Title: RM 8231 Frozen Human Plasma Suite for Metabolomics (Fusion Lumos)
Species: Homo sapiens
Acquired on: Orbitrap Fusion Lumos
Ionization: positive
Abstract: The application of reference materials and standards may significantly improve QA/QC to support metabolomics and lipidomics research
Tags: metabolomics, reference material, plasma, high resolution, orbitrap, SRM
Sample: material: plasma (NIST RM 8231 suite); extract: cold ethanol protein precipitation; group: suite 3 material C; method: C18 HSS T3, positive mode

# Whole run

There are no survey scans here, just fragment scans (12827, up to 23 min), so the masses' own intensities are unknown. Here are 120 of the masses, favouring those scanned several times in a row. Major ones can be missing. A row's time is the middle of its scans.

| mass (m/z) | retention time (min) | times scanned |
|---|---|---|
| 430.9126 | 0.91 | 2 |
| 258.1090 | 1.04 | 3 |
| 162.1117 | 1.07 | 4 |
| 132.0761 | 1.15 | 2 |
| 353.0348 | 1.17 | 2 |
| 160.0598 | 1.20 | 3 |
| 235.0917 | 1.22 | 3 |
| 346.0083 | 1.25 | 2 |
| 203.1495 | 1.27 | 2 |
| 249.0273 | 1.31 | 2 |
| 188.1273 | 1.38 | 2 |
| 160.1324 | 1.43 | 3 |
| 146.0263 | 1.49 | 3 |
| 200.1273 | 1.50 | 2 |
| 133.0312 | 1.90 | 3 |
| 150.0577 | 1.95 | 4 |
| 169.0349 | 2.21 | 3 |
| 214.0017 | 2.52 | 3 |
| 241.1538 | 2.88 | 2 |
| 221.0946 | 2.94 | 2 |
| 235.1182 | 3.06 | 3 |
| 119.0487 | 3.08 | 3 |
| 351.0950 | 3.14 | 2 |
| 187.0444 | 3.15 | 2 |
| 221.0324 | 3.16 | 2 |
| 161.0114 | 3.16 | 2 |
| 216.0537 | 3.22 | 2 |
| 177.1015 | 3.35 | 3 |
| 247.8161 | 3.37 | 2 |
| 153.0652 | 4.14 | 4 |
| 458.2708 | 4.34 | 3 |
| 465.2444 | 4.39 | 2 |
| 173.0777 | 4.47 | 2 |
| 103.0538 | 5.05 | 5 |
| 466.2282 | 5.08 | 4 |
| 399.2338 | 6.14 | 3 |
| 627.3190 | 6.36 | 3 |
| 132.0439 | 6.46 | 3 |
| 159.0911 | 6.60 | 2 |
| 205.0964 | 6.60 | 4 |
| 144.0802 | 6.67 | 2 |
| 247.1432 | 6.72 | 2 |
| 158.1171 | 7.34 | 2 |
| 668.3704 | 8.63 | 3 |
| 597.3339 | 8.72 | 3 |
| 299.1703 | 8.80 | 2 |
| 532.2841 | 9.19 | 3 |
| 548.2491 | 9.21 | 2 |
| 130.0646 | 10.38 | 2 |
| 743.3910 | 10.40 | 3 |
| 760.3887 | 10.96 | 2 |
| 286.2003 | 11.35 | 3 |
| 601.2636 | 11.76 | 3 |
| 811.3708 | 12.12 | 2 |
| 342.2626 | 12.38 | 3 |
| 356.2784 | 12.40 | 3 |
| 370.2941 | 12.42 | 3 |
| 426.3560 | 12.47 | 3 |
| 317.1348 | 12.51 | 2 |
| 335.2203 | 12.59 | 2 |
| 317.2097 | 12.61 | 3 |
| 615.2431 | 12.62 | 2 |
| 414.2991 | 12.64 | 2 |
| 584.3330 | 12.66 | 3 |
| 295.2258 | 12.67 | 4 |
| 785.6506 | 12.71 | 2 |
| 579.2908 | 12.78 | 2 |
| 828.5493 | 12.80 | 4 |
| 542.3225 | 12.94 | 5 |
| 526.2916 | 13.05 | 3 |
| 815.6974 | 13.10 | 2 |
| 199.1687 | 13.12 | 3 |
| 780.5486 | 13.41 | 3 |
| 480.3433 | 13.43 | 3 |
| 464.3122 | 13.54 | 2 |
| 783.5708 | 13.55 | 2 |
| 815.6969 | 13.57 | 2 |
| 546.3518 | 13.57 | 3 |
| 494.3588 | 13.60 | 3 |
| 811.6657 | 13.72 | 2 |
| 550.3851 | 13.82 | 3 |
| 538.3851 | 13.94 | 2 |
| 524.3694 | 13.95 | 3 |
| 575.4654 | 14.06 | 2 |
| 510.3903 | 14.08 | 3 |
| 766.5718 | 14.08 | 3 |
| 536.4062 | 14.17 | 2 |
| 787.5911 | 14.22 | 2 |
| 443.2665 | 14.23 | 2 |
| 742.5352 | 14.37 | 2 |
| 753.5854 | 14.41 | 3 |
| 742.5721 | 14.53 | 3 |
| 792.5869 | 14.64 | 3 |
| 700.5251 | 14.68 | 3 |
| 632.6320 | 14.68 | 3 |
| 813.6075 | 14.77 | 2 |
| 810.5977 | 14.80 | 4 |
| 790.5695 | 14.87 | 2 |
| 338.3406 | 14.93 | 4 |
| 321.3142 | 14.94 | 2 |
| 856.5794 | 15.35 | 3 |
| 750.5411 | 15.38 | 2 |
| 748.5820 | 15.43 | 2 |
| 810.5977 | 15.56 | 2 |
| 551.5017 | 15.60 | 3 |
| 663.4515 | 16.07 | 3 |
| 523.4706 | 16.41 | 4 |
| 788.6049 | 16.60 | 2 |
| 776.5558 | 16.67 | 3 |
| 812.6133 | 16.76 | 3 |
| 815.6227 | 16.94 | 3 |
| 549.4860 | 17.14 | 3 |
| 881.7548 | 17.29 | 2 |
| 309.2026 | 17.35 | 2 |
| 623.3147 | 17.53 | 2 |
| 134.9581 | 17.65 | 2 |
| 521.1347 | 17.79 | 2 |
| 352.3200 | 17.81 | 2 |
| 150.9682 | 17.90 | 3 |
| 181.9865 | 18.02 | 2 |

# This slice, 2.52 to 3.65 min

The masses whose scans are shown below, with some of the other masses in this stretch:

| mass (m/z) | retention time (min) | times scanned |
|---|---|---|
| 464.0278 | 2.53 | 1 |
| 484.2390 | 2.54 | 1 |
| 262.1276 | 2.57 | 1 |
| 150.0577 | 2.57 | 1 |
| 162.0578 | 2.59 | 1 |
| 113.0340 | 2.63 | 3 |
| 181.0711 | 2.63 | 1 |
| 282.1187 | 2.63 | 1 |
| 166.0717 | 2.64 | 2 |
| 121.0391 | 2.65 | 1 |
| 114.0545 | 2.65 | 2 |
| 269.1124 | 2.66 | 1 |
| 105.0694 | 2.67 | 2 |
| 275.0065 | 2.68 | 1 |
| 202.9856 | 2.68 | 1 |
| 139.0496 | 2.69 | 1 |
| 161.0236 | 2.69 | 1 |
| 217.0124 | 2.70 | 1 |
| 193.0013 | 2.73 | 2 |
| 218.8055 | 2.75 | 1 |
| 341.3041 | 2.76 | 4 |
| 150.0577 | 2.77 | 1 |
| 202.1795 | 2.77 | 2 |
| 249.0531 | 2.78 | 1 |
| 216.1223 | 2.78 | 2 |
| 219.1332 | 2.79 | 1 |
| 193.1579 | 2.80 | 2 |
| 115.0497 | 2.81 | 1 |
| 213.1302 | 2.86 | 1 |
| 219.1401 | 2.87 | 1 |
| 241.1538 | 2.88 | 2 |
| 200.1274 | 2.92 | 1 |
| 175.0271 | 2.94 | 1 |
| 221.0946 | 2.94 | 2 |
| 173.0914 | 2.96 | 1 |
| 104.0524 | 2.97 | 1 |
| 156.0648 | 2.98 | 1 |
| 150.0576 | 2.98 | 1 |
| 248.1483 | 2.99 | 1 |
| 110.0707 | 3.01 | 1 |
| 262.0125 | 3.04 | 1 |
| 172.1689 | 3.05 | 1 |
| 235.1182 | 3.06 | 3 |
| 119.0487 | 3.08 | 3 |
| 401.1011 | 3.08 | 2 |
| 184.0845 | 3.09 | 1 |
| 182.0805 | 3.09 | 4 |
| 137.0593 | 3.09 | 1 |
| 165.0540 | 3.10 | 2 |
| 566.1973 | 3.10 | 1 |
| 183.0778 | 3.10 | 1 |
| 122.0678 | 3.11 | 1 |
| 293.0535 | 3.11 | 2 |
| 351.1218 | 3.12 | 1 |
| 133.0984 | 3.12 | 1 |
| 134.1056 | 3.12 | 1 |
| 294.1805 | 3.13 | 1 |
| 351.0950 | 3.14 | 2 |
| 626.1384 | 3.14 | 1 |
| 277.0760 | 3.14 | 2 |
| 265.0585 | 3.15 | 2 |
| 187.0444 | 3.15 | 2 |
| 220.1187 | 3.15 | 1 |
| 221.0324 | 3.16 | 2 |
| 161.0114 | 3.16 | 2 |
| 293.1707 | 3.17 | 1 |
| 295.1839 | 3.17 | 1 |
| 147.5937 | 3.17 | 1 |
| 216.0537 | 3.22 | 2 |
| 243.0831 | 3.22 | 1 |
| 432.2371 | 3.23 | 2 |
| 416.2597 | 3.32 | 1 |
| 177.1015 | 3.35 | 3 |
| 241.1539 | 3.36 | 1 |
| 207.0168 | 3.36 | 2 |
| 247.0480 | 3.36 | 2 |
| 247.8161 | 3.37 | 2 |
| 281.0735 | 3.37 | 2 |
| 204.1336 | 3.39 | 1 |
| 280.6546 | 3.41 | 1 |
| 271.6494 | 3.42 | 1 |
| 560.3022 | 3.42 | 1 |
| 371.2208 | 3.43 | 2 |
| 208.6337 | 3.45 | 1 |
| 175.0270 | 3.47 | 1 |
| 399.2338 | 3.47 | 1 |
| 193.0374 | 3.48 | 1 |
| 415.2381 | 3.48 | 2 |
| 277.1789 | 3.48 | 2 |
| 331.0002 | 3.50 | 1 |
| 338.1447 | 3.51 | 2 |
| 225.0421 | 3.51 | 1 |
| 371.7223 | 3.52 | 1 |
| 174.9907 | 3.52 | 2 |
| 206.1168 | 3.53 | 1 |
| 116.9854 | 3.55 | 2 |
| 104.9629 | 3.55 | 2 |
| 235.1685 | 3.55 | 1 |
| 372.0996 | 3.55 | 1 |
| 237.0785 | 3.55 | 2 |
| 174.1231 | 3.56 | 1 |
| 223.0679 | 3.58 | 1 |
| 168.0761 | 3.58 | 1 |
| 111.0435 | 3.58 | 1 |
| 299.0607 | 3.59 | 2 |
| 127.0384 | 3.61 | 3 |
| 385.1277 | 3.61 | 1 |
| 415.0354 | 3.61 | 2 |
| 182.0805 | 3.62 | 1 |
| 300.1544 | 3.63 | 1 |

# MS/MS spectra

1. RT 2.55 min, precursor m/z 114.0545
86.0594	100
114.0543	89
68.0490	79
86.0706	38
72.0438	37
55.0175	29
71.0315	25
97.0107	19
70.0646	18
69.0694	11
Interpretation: Likely formula C5H7NO2 ([M+H]+, ion C5H8NO2+).
Fragment ions:
114.0543 precursor
86.0594 C4H8NO+
72.0438 C3H6NO+
70.0646 C4H8N+
68.0490 C4H6N+
55.0175 C3H3O+

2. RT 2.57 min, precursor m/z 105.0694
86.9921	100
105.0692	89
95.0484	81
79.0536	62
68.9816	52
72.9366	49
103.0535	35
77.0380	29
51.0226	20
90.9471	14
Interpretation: Tentative composition C8H9+. May be an in-source fragment.

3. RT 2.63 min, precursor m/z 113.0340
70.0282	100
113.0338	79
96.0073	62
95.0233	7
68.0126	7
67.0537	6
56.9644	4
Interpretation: Tentatively Uracil, O=c1cc[nH]c(=O)[nH]1 (C4H4N2O2, [M+H]+). Class: Diazines.
Chance of each structure for C4H4N2O2 [M+H]+:
Uracil, O=c1cc[nH]c(=O)[nH]1 61%
none of these 39%
Fragment ions:
113.0338 precursor
96.0073 C4H2NO2+
95.0233 C4H3N2O+
70.0282 C3H4NO+
68.0126 C3H2NO+

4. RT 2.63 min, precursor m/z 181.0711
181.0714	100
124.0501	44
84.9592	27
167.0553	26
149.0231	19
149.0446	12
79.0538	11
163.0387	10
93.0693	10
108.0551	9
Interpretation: Likely formula C7H8N4O2 ([M+H]+, ion C7H9N4O2+). Class: Imidazopyrimidines.
Chance of each structure for C7H8N4O2 [M+H]+:
Paraxanthine, Cn1c(O)nc2ncn(C)c2c1=O 22%
Theophylline, Cn1c(=O)c2[nH]cnc2n(C)c1=O 15%
Theobromine, Cn1cnc2c1c(=O)[nH]c(=O)n2C 5%
none of these 58%
Fragment ions:
181.0714 precursor
167.0553 C6H7N4O2+
149.0446 C6H5N4O+
124.0501 C5H6N3O+
108.0551 C5H6N3+

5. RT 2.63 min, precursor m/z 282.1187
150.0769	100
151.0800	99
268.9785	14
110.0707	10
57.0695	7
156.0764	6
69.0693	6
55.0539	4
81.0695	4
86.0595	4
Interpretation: Composition C11H16N5O4+; not identified further. Some main peaks are unassigned, so the spectrum may be mixed.

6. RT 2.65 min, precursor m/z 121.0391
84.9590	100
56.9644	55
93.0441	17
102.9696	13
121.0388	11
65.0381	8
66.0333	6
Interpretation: Tentative composition C6H5N2O+. Some main peaks are unassigned, so the spectrum may be mixed.

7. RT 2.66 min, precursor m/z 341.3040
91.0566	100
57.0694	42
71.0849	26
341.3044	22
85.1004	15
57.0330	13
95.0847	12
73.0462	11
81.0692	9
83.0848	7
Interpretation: Composition C21H41O3+; not identified further.

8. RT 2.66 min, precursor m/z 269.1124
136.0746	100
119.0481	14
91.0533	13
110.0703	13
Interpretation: [M+H]+ of C12H16N2O5; a weak lead is Tyrosyl-Serine, NC(Cc1ccc(O)cc1)C(=O)NC(CO)C(=O)O or something close to it. Class: Carboxylic acids and derivatives.
Fragment ions:
136.0746 C8H10NO+
119.0481 C8H7O+
91.0533 C7H7+

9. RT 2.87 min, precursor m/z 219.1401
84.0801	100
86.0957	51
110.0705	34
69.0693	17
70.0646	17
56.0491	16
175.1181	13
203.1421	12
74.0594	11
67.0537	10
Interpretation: Small ions: 69.0693 C5H9+.

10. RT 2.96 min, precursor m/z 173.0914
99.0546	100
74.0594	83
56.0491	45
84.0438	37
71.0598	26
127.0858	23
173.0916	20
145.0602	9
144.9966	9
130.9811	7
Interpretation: Composition C7H13N2O3+; not identified further.
Fragment ions:
173.0916 precursor
145.0602 C5H9N2O3+
127.0858 C6H11N2O+
99.0546 C4H7N2O+
84.0438 C4H6NO+
74.0594 C3H8NO+
71.0598 C3H7N2+
56.0491 C3H6N+

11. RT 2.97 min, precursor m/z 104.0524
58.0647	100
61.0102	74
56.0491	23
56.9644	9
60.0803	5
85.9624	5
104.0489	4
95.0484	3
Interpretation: Composition C4H10NS+; not identified further. May be an in-source fragment.
Fragment ions:
61.0102 C2H5S+
60.0803 C3H10N+
58.0647 C3H8N+
56.0491 C3H6N+

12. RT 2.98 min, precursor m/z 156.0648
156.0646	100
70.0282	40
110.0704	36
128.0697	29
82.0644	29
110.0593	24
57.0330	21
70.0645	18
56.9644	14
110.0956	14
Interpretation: Composition C7H10NO3+; not identified further.
Chance of each structure for C7H9NO3 [M+H]+:
allomethadione, C=CCN1C(=O)OC(C)C1=O 10%
none of these 90%
Fragment ions:
156.0646 precursor
128.0697 C6H10NO2+
110.0593 C6H8NO+
82.0644 C5H8N+
70.0645 C4H8N+
70.0282 C3H4NO+
57.0330 C3H5O+

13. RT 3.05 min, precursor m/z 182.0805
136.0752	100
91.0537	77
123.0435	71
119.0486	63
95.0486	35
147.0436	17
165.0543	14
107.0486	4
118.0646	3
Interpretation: Neutral formula C9H11NO3 ([M+H]+); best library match Tyrosine, SMILES O=C(O)C(N)Cc1ccc(O)cc1.
Fragment ions:
165.0543 C9H9O3+
147.0436 C9H7O2+
136.0752 C8H10NO+ tyrosine immonium
123.0435 C7H7O2+
119.0486 C8H7O+
118.0646 C8H8N+
107.0486 C7H7O+ hydroxybenzyl
95.0486 C6H7O+
91.0537 C7H7+ benzyl/tropylium

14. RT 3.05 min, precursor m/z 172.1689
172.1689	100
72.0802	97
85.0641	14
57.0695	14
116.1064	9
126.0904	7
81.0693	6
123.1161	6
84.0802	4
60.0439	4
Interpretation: [M+H]+, C10H21NO, CN1C(C)(C)CC(O)CC1(C)C, 1,2,2,6,6-Pentamethylpiperidin-4-ol [level 2].
Fragment ions:
172.1689 precursor
123.1161 C9H15+
116.1064 C6H14NO+
85.0641 C5H9O+
81.0693 C6H9+
72.0802 C4H10N+
60.0439 C2H6NO+
57.0695 C4H9+

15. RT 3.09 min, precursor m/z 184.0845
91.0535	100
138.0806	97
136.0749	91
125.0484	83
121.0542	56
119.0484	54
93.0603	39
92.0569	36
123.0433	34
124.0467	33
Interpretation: Small ions: 136.0749 C8H10NO+, 123.0433 C7H7O2+, 91.0535 C7H7+.

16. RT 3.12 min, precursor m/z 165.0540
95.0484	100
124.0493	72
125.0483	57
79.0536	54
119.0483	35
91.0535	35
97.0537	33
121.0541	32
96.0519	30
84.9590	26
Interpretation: Elutes with scan 13, and together they fit one molecule, C9H11NO3, as [M+H]+ there and [M+H-NH3]+ here. So this ion is probably C9H9O3+.
Fragment ions:
119.0483 C8H7O+
95.0484 C6H7O+
91.0535 C7H7+
79.0536 C6H7+

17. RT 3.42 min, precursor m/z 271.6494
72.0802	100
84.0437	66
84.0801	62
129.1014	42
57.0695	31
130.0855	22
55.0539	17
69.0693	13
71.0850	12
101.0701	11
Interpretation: Small ions: 71.0850 C5H11+, 69.0693 C5H9+, 57.0695 C4H9+, 55.0539 C4H7+.

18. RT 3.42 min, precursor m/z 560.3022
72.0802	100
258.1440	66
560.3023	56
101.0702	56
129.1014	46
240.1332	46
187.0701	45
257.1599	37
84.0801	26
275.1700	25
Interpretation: Small ions: 129.1014 C6H13N2O+, 101.0702 C4H9N2O+, 84.0801 C5H10N+, 72.0802 C4H10N+.

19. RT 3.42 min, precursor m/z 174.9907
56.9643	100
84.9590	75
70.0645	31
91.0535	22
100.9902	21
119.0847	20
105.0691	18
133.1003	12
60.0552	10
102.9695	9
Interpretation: Reads as calcium adduct ion (CaC4H7O5+). A better scan would help confirm this.

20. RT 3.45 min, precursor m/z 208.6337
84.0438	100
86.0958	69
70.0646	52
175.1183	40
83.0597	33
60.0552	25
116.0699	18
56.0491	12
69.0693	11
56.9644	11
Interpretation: Not annotated.

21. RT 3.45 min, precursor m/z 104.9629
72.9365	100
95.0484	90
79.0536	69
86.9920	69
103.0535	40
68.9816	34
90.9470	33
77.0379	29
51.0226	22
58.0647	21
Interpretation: Neutral losses: CH4O to 72.9365.

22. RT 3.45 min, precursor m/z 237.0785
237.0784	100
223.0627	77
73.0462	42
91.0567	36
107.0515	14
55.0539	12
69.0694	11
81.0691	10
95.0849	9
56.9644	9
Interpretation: Reads as siloxane background ion.

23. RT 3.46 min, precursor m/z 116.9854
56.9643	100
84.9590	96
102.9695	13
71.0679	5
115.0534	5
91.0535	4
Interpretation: Reads as inorganic or metal-containing ion.

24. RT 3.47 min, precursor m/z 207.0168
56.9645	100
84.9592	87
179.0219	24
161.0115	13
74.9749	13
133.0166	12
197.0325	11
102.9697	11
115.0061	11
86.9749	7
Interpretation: Reads as calcium adduct ion (CaC5H11O6+).

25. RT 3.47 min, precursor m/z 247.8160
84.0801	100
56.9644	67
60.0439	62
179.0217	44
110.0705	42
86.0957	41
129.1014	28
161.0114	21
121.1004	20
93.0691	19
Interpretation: No annotation.

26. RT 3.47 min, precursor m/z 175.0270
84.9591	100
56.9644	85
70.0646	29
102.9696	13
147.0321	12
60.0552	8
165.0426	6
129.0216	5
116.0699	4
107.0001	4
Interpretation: Reads as calcium adduct ion (CaC5H11O4+).

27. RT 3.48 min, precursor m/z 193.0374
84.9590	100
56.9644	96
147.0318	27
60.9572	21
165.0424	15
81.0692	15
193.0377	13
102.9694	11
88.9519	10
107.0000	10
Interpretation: Reads as calcium adduct ion (CaC5H13O5+).

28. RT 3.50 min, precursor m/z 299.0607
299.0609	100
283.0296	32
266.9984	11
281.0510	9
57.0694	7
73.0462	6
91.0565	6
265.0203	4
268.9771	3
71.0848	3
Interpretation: Small ions: 71.0848 C5H11+, 57.0694 C4H9+.

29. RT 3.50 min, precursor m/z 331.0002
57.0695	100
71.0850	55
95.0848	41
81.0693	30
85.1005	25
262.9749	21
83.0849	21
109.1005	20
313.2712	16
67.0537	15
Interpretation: Small ions: 109.1005 C8H13+, 95.0848 C7H11+, 85.1005 C6H13+, 83.0849 C6H11+, 81.0693 C6H9+, 71.0850 C5H11+, 67.0537 C5H7+, 57.0695 C4H9+.

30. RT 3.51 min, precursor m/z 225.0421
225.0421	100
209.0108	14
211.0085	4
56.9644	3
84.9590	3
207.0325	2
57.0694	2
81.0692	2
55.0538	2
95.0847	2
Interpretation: Small ions: 81.0692 C6H9+, 57.0694 C4H9+, 55.0538 C4H7+.

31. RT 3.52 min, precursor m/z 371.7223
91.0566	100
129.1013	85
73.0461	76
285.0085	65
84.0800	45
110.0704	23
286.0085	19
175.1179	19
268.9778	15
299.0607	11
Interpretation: Small ions: 129.1013 C6H13N2O+, 110.0704 C5H8N3+, 84.0800 C5H10N+.

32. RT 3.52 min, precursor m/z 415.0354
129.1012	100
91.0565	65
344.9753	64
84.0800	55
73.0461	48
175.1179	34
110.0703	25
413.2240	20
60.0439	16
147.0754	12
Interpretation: Small ions: 147.0754 C5H11N2O3+, 129.1012 C6H13N2O+, 110.0703 C5H8N3+, 84.0800 C5H10N+, 60.0439 C2H6NO+.

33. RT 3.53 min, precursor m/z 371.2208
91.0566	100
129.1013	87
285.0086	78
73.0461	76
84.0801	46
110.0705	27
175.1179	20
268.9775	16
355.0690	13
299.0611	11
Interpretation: Reads as metal adduct ion.

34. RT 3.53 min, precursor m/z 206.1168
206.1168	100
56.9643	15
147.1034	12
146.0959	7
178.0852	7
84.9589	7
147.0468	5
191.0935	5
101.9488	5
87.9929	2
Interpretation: Tentative composition C12H16NO2+.
Fragment ions:
206.1168 precursor
191.0935 C11H13NO2+•
178.0852 C10H12NO2+
147.1034 C10H13N+•
146.0959 C10H12N+

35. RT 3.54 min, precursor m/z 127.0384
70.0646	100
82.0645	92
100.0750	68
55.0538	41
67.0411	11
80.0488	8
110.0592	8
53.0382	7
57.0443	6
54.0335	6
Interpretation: Small ions: 57.0443 C2H5N2+, 55.0538 C4H7+, 54.0335 C3H4N+, 53.0382 C4H5+.

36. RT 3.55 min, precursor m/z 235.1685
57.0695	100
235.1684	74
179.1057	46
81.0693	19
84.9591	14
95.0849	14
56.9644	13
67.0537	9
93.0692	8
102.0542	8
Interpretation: [M+H]+ of C15H22O2; a weak lead is 3,5-Ditert-butyl-4-hydroxybenzaldehyde, CC(C)(C)c1cc(C=O)cc(C(C)(C)C)c1O or something close to it.
Chance of each structure for C15H22O2 [M+H]+:
3,5-Ditert-butyl-4-hydroxybenzaldehyde, CC(C)(C)c1cc(C=O)cc(C(C)(C)C)c1O 36%
3,5-Di-tert-butylsalicylaldehyde, CC(C)(C)c1cc(C=O)c(O)c(C(C)(C)C)c1 12%
none of these 52%
Fragment ions:
235.1684 precursor
179.1057 C11H15O2+
95.0849 C7H11+
93.0692 C7H9+
81.0693 C6H9+
67.0537 C5H7+
57.0695 C4H9+

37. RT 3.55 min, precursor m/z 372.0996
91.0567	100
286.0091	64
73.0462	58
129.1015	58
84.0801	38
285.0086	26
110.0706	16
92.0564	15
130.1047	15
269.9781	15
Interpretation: Reads as siloxane background ion. A better scan would help confirm this.

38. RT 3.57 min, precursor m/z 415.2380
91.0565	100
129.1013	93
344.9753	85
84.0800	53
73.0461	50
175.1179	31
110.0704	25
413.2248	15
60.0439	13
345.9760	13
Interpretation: Small ions: 129.1013 C6H13N2O+, 110.0704 C5H8N3+, 84.0800 C5H10N+, 60.0439 C2H6NO+.

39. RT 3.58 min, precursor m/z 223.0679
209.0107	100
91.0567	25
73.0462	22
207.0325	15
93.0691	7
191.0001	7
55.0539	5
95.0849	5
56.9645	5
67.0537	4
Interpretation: Composition C8H12N2NaO4+; not identified further. Another ion of the same compound would help confirm this. Some main peaks are unassigned, so the spectrum may be mixed.

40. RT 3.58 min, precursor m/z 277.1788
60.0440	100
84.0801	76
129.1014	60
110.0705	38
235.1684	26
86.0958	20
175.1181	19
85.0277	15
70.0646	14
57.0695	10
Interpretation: Neutral losses: C2H2O to 235.1684. Small ions: 129.1014 C6H13N2O+, 86.0958 C5H12N+, 85.0277 C4H5O2+, 84.0801 C5H10N+, 70.0646 C4H8N+, 60.0440 C2H6NO+, 57.0695 C4H9+.

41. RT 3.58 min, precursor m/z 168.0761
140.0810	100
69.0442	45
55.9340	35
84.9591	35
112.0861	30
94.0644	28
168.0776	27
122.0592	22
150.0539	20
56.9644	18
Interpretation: Tentative composition C7H10N3O2+. A better scan would help confirm this.
Fragment ions:
168.0776 precursor
140.0810 C6H10N3O+
112.0861 C5H10N3+
94.0644 C6H8N+
69.0442 C3H5N2+

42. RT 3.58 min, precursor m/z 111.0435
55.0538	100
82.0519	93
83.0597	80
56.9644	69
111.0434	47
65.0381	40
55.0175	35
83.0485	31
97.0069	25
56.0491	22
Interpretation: Likely formula C6H6O2 ([M+H]+, ion C6H7O2+).

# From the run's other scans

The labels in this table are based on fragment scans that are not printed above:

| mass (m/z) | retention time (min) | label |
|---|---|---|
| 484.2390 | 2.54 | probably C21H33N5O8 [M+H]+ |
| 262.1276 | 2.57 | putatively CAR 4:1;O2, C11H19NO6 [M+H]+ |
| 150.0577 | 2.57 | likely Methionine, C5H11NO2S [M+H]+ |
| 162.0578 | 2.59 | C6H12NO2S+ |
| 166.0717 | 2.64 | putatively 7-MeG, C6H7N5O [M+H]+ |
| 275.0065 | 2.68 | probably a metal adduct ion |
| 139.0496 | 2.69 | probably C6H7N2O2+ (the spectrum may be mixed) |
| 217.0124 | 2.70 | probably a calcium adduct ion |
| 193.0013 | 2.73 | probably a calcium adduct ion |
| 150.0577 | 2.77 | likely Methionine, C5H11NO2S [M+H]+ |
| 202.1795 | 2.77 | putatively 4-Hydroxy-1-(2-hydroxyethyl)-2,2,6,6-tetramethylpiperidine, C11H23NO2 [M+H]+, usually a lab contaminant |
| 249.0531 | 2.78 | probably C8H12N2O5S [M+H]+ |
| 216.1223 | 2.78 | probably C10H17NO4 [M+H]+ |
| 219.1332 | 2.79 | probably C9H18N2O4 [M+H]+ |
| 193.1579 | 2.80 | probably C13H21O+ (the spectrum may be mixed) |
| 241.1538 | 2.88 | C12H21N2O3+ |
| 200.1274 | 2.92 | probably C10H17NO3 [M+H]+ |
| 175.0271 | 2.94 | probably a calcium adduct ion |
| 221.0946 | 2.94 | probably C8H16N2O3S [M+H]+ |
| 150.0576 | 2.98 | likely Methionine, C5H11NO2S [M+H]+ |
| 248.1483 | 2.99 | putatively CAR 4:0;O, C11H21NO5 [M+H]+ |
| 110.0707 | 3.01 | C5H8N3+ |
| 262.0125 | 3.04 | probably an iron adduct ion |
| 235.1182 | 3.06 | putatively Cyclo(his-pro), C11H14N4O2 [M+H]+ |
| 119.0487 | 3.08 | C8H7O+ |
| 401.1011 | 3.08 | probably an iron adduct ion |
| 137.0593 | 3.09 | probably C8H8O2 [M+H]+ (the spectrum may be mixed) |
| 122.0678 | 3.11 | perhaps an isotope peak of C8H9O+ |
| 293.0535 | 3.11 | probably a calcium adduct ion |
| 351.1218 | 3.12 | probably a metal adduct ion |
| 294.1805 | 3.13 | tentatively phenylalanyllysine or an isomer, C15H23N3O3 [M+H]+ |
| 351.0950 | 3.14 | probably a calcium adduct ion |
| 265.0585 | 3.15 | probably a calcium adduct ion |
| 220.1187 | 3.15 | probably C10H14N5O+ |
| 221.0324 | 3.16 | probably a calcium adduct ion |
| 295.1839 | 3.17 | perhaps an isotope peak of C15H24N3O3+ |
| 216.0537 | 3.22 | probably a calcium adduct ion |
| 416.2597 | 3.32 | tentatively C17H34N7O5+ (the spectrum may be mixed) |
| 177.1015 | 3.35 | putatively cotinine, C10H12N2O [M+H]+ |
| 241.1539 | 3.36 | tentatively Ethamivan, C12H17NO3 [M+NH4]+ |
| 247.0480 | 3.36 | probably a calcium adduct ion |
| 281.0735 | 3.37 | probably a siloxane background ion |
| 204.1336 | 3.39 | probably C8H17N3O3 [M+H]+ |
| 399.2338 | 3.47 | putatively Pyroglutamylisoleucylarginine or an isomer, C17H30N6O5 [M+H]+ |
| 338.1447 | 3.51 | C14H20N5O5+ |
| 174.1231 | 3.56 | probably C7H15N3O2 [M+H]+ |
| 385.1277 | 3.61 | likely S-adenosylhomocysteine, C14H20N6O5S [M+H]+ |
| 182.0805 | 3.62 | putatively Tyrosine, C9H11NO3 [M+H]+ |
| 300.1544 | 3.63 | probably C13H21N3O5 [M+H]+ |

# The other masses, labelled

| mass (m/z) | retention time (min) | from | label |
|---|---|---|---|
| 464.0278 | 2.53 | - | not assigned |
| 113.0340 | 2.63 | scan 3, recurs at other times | tentatively Uracil, C4H4N2O2 [M+H]+ (perhaps background, or a peak's tail) |
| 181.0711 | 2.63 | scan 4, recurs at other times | probably C7H8N4O2 [M+H]+ (perhaps background, or a peak's tail) |
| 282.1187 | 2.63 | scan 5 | probably C11H16N5O4+ (the spectrum may be mixed) |
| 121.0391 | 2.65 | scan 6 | tentatively C6H5N2O+ (the spectrum may be mixed) |
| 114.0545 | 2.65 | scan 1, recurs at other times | probably C5H7NO2 [M+H]+ (perhaps background, or a peak's tail) |
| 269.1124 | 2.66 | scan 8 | tentatively Tyrosyl-Serine or an isomer, C12H16N2O5 [M+H]+ |
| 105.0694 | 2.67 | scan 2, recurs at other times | tentatively C8H9+ (perhaps background, or a peak's tail) |
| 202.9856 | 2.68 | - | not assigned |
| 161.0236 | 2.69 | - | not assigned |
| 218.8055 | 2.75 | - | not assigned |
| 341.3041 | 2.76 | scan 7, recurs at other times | probably C21H41O3+ (perhaps background, or a peak's tail) |
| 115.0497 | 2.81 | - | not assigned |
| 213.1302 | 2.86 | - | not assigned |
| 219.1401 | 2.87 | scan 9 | not assigned |
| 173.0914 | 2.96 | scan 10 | C7H13N2O3+ |
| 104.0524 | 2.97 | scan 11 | C4H10NS+ |
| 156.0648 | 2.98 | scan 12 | C7H10NO3+ |
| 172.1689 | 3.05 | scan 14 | putatively 1,2,2,6,6-Pentamethylpiperidin-4-ol, C10H21NO [M+H]+, usually a lab contaminant |
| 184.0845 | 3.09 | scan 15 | not assigned |
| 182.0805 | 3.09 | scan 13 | putatively Tyrosine, C9H11NO3 [M+H]+ |
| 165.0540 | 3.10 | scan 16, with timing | probably [M+H-NH3]+ of the molecule that gives 182.0805 (putatively Tyrosine) |
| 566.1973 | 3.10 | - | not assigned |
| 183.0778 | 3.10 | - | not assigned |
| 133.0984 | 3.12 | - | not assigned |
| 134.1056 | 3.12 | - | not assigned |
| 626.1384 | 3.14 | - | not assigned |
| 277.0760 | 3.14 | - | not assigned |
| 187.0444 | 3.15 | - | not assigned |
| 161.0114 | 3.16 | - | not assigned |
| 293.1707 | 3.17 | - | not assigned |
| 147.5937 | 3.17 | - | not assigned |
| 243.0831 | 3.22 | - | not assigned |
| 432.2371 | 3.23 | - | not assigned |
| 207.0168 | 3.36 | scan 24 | probably a calcium adduct ion |
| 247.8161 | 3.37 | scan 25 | not assigned |
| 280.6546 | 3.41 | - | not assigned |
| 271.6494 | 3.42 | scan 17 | not assigned |
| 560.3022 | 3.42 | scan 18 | not assigned |
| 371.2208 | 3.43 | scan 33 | probably a metal adduct ion |
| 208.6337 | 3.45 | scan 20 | not assigned |
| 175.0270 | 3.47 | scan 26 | probably a calcium adduct ion |
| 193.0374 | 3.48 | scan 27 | probably a calcium adduct ion |
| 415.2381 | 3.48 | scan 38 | not assigned |
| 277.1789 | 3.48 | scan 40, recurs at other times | not assigned (perhaps background, or a peak's tail) |
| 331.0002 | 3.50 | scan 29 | not assigned |
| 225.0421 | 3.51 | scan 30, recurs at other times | not assigned (perhaps background, or a peak's tail) |
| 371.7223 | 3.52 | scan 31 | not assigned |
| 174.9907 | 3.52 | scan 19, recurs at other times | probably a calcium adduct ion (perhaps background, or a peak's tail) |
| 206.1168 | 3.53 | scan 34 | tentatively C12H16NO2+ |
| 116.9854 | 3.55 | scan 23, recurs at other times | probably an inorganic or metal-containing ion (perhaps background, or a peak's tail) |
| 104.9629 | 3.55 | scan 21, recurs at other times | not assigned (perhaps background, or a peak's tail) |
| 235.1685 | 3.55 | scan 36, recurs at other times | tentatively 3,5-Ditert-butyl-4-hydroxybenzaldehyde or an isomer, C15H22O2 [M+H]+, usually a lab contaminant (perhaps background, or a peak's tail) |
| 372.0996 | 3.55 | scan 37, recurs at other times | probably a siloxane background ion (perhaps background, or a peak's tail) |
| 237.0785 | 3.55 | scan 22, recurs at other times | probably a siloxane background ion (perhaps background, or a peak's tail) |
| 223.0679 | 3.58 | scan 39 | probably C8H12N2NaO4+ (the spectrum may be mixed) |
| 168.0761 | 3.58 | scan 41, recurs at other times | tentatively C7H10N3O2+ (perhaps background, or a peak's tail) |
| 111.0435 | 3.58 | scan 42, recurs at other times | probably C6H6O2 [M+H]+ (perhaps background, or a peak's tail) |
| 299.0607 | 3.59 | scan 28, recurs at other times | not assigned (perhaps background, or a peak's tail) |
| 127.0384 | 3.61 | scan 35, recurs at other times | not assigned (perhaps background, or a peak's tail) |
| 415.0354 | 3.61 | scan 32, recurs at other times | not assigned (perhaps background, or a peak's tail) |

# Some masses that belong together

- At 3.09 min, 2 masses probably come from one molecule, putatively Tyrosine (C9H11NO3): 182.0805 [M+H]+ and 165.0540 [M+H-NH3]+.